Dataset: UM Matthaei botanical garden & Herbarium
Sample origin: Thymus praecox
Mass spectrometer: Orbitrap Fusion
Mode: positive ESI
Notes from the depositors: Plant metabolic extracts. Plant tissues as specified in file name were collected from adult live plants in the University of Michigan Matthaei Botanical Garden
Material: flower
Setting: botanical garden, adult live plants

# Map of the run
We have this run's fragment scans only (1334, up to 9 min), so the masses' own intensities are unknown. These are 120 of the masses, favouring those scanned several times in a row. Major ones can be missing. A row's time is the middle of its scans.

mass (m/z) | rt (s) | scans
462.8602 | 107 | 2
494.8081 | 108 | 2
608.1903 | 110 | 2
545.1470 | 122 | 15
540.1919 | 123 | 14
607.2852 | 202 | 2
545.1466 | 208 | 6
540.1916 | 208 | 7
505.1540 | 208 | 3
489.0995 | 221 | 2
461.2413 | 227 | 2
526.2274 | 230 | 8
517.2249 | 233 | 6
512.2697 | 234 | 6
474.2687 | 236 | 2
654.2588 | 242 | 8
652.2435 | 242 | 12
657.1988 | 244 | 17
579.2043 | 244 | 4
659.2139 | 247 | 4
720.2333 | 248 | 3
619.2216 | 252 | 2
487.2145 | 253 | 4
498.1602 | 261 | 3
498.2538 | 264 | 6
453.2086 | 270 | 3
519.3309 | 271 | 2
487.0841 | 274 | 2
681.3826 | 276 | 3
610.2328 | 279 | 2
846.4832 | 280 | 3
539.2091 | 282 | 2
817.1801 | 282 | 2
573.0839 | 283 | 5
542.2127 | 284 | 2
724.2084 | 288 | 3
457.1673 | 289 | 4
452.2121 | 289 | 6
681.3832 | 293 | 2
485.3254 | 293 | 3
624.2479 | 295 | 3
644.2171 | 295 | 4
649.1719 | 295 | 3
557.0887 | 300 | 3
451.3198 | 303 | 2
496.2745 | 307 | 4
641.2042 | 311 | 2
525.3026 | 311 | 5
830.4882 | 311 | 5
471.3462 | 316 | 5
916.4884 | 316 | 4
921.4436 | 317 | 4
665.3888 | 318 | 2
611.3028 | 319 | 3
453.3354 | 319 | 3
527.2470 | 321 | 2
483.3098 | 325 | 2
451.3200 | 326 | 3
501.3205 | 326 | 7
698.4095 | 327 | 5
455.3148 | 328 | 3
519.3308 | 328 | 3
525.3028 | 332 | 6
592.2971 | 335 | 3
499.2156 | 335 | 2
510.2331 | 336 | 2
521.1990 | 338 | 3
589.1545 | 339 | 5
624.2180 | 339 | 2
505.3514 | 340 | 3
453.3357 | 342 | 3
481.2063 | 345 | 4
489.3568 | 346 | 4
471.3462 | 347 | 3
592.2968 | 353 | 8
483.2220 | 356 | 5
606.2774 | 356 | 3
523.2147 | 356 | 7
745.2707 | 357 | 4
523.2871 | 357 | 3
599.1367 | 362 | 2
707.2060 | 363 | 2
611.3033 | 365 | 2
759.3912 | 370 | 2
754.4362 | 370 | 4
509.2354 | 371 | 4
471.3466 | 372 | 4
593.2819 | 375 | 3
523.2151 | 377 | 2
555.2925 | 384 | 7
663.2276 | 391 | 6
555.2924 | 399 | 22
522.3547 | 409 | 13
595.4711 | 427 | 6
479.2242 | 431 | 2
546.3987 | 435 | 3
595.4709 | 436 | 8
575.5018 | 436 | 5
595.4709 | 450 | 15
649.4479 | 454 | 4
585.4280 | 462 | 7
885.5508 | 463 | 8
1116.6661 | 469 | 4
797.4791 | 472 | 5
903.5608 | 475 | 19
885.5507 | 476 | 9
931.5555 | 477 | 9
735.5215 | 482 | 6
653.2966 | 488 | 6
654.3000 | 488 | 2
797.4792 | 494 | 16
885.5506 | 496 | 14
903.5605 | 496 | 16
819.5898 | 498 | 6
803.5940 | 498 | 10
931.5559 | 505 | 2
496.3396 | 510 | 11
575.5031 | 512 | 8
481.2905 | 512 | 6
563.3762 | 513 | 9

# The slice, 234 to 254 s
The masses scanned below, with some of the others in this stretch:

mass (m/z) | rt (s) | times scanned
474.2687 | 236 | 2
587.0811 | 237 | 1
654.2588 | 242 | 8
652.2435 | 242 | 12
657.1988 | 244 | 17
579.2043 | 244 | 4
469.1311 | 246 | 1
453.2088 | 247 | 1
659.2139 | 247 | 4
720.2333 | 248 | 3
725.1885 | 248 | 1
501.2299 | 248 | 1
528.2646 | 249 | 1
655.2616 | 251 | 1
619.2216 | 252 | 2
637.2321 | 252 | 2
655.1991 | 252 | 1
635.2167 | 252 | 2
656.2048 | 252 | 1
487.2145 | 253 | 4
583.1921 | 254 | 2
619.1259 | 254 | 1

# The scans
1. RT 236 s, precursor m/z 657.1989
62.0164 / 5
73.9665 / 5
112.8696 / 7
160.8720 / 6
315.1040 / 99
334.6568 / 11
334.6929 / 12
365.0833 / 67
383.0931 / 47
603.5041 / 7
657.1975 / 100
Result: Candidate ion formulas, none certain: C27H38NaO17+, score 0.16.

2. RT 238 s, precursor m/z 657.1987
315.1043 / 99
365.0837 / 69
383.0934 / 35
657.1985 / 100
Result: Candidate ion formulas, none certain: C27H38NaO17+, score 0.42.

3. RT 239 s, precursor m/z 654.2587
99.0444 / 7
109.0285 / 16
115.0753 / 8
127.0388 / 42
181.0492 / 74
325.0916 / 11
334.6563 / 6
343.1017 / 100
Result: Ion formula probably C27H44NO17+. A better scan would help confirm this. (p = 0.72).
Assigned peaks: 343.1017: C15H19O9+; 325.0916: C15H17O8+; 181.0492: C9H9O4+; 127.0388: C6H7O3+; 115.0753: C6H11O2+; 109.0285: C6H5O2+; 99.0444: C5H7O2+

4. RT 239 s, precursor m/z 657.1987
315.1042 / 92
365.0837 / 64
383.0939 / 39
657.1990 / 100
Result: Candidate ion formulas, none certain: C24H37N2O19+, score 0.42; C27H38NaO17+, score 0.27.

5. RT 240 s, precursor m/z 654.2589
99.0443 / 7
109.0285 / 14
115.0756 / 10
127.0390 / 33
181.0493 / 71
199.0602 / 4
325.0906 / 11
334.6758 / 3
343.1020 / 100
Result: Likely formula C27H40O17 ([M+NH4]+, ion C27H44NO17+). A better scan would help confirm this. (p = 0.73).
Assigned peaks: 343.1020: C15H19O9+; 325.0906: C15H17O8+; 181.0493: C9H9O4+; 127.0390: C6H7O3+; 115.0756: C6H11O2+; 109.0285: C6H5O2+; 99.0443: C5H7O2+

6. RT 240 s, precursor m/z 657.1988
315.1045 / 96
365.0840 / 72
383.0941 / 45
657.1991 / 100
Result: Candidate ion formulas, none certain: C24H37N2O19+, score 0.29.

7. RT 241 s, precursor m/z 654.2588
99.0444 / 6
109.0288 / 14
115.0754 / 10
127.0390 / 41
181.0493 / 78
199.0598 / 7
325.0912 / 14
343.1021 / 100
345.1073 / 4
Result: Ion formula probably C27H44NO17+. A better scan would help confirm this. (p = 0.72).
Assigned peaks: 343.1021: C15H19O9+; 325.0912: C15H17O8+; 199.0598: C9H11O5+; 181.0493: C9H9O4+; 127.0390: C6H7O3+; 115.0754: C6H11O2+; 109.0288: C6H5O2+; 99.0444: C5H7O2+

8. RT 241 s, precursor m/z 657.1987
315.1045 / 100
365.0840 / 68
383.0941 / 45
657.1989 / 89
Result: Ion formula probably C29H37O17+. A better scan would help confirm this.

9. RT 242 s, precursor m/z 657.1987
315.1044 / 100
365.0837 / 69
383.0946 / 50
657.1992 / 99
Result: Ion formula probably C29H37O17+. A better scan would help confirm this.

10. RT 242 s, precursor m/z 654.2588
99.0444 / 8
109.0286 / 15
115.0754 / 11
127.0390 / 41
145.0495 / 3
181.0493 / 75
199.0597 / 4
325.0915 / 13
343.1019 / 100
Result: Ion formula probably C27H44NO17+. A better scan would help confirm this. (p = 0.70).
Assigned peaks: 343.1019: C15H19O9+; 325.0915: C15H17O8+; 199.0597: C9H11O5+; 181.0493: C9H9O4+; 127.0390: C6H7O3+; 115.0754: C6H11O2+; 109.0286: C6H5O2+; 99.0444: C5H7O2+

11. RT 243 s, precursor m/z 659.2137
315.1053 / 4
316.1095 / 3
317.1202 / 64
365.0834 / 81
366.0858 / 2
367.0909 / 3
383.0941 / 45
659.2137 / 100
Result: Comes out with scan 5, and the two masses fit one molecule, C27H40O17, as [M+NH4]+ there and [M+Na]+ here. The ion is then C27H40NaO17+.
Assigned peaks: 659.2137: C27H40NaO17+ precursor; 383.0941: C15H20NaO10+; 365.0834: C15H18NaO9+; 317.1202: C12H22NaO8+; 315.1053: C12H20NaO8+

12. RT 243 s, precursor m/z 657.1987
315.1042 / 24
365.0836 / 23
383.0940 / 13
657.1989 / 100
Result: The ion is C29H37O17+. A better scan would help confirm this.

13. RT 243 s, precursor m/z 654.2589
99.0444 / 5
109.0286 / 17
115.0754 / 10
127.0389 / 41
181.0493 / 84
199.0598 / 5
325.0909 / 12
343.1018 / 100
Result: Likely formula C27H40O17 ([M+NH4]+, ion C27H44NO17+). A better scan would help confirm this. (p = 0.71).
Assigned peaks: 343.1018: C15H19O9+; 325.0909: C15H17O8+; 199.0598: C9H11O5+; 181.0493: C9H9O4+; 127.0389: C6H7O3+; 115.0754: C6H11O2+; 109.0286: C6H5O2+; 99.0444: C5H7O2+

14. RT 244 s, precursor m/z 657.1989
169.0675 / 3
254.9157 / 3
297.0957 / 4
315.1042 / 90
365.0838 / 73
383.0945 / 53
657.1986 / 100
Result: Ion formula probably C29H37O17+. A better scan would help confirm this.

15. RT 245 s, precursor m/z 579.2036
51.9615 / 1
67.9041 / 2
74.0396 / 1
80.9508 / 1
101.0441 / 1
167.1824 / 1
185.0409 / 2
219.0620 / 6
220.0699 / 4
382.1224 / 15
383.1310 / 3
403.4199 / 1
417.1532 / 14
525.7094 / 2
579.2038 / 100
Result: Likely formula C26H36O13 ([M+Na]+, ion C26H36NaO13+). (p = 0.96). Class: Lignan glycosides.
Assigned peaks: 579.2038: C26H36NaO13+ precursor; 383.1310: C16H24NaO9+; 382.1224: C16H23NaO9+•; 220.0699: C10H13NaO4+•; 219.0620: C10H12NaO4+; 185.0409: C6H10NaO5+

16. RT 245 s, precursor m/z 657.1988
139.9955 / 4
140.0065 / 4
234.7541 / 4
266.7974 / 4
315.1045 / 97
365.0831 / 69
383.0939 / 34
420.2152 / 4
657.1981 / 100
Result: Ion formula probably C29H37O17+. A better scan would help confirm this.

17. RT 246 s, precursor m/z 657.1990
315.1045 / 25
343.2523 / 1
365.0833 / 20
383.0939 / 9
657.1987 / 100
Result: Ion formula probably C29H37O17+. A better scan would help confirm this.

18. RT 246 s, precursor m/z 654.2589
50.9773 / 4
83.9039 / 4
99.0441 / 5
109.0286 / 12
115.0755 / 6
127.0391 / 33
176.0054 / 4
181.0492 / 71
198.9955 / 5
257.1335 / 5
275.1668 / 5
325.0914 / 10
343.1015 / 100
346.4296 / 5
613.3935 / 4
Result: Candidate ion formulas, none certain: C27H44NO17+, score 0.50. By mass alone: 127.0391 C6H7O3+, 115.0755 C6H11O2+, 109.0286 C6H5O2+.

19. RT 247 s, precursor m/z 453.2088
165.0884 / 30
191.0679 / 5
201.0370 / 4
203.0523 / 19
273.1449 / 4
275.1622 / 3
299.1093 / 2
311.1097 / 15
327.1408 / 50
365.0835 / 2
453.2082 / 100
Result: Likely formula C21H34O9 ([M+Na]+, ion C21H34NaO9+). (p = 0.99). Class: Prenol lipids.
Assigned peaks: 453.2082: C21H34NaO9+ precursor; 327.1408: C14H24NaO7+; 311.1097: C13H20NaO7+; 299.1093: C12H20NaO7+; 275.1622: C15H24NaO3+; 273.1449: C15H22NaO3+; 203.0523: C6H12NaO6+; 201.0370: C6H10NaO6+; 191.0679: C9H12NaO3+; 165.0884: C8H14NaO2+

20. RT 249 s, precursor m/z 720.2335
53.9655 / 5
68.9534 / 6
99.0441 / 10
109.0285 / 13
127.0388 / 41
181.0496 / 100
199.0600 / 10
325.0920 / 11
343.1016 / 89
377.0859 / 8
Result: Likely formula C30H38O19 ([M+NH4]+, ion C30H42NO19+). (p = 0.98). Class: Tannins.
Assigned peaks: 377.0859: C18H17O9+; 343.1016: C15H19O9+; 325.0920: C15H17O8+; 199.0600: C9H11O5+; 181.0496: C9H9O4+; 127.0388: C6H7O3+; 109.0285: C6H5O2+; 99.0441: C5H7O2+
Ranked candidates for C30H38O19 [M+NH4]+: COc1cc(C(=O)OCC2OC(OC3OC(COC(=O)c4cc(OC)c(O)c(OC)c4)C(O)C(O)C3O)C(O)C(O)C2O)cc(OC)c1O (in silico) 0.10; other 0.90

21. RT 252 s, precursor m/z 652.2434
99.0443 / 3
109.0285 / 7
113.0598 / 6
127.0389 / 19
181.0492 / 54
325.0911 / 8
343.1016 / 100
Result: Likely formula C27H38O17 ([M+NH4]+, ion C27H42NO17+). (p = 0.96). Class: Tannins.
Assigned peaks: 343.1016: C15H19O9+; 325.0911: C15H17O8+; 181.0492: C9H9O4+; 127.0389: C6H7O3+; 113.0598: C6H9O2+; 109.0285: C6H5O2+

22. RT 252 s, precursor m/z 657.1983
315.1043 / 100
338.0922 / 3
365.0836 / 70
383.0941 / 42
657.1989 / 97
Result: Appears at about the same time as scan 21, and together they fit one molecule, C27H38O17, as [M+NH4]+ there and [M+Na]+ here. The ion is then C27H38NaO17+.
Assigned peaks: 657.1989: C27H38NaO17+ precursor; 383.0941: C15H20NaO10+; 365.0836: C15H18NaO9+; 315.1043: C12H20NaO8+

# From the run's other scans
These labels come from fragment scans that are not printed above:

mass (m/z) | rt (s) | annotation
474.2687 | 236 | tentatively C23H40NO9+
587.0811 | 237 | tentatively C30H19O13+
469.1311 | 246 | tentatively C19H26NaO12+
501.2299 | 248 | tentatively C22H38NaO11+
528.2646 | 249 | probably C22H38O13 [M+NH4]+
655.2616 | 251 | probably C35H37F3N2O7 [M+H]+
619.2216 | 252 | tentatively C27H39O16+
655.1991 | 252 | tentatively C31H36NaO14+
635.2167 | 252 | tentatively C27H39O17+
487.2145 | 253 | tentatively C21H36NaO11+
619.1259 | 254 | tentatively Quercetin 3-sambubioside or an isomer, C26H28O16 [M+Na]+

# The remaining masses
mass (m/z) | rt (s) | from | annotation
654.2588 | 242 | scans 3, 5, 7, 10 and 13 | probably C27H40O17 [M+NH4]+
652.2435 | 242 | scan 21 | probably C27H38O17 [M+NH4]+
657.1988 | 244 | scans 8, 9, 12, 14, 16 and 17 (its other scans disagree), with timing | tentatively C29H37O17+, though it may just be [M+Na]+ of the molecule that gives 652.2435 (C27H38O17)
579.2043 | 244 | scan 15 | probably C26H36O13 [M+Na]+
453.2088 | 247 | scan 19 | probably C21H34O9 [M+Na]+
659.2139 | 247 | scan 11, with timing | probably [M+Na]+ of the molecule that gives 654.2588 (C27H40O17)
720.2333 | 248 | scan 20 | probably C30H38O19 [M+NH4]+
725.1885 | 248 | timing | probably [M+Na]+ of the molecule that gives 720.2333 (C30H38O19)
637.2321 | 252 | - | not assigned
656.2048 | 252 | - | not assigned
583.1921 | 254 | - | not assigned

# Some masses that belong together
- At 242 s, 2 masses probably come from one molecule, C27H40O17: 654.2588 [M+NH4]+ and 659.2139 [M+Na]+.
- At 248 s, 2 masses probably come from one molecule, C30H38O19: 720.2333 [M+NH4]+ and 725.1885 [M+Na]+.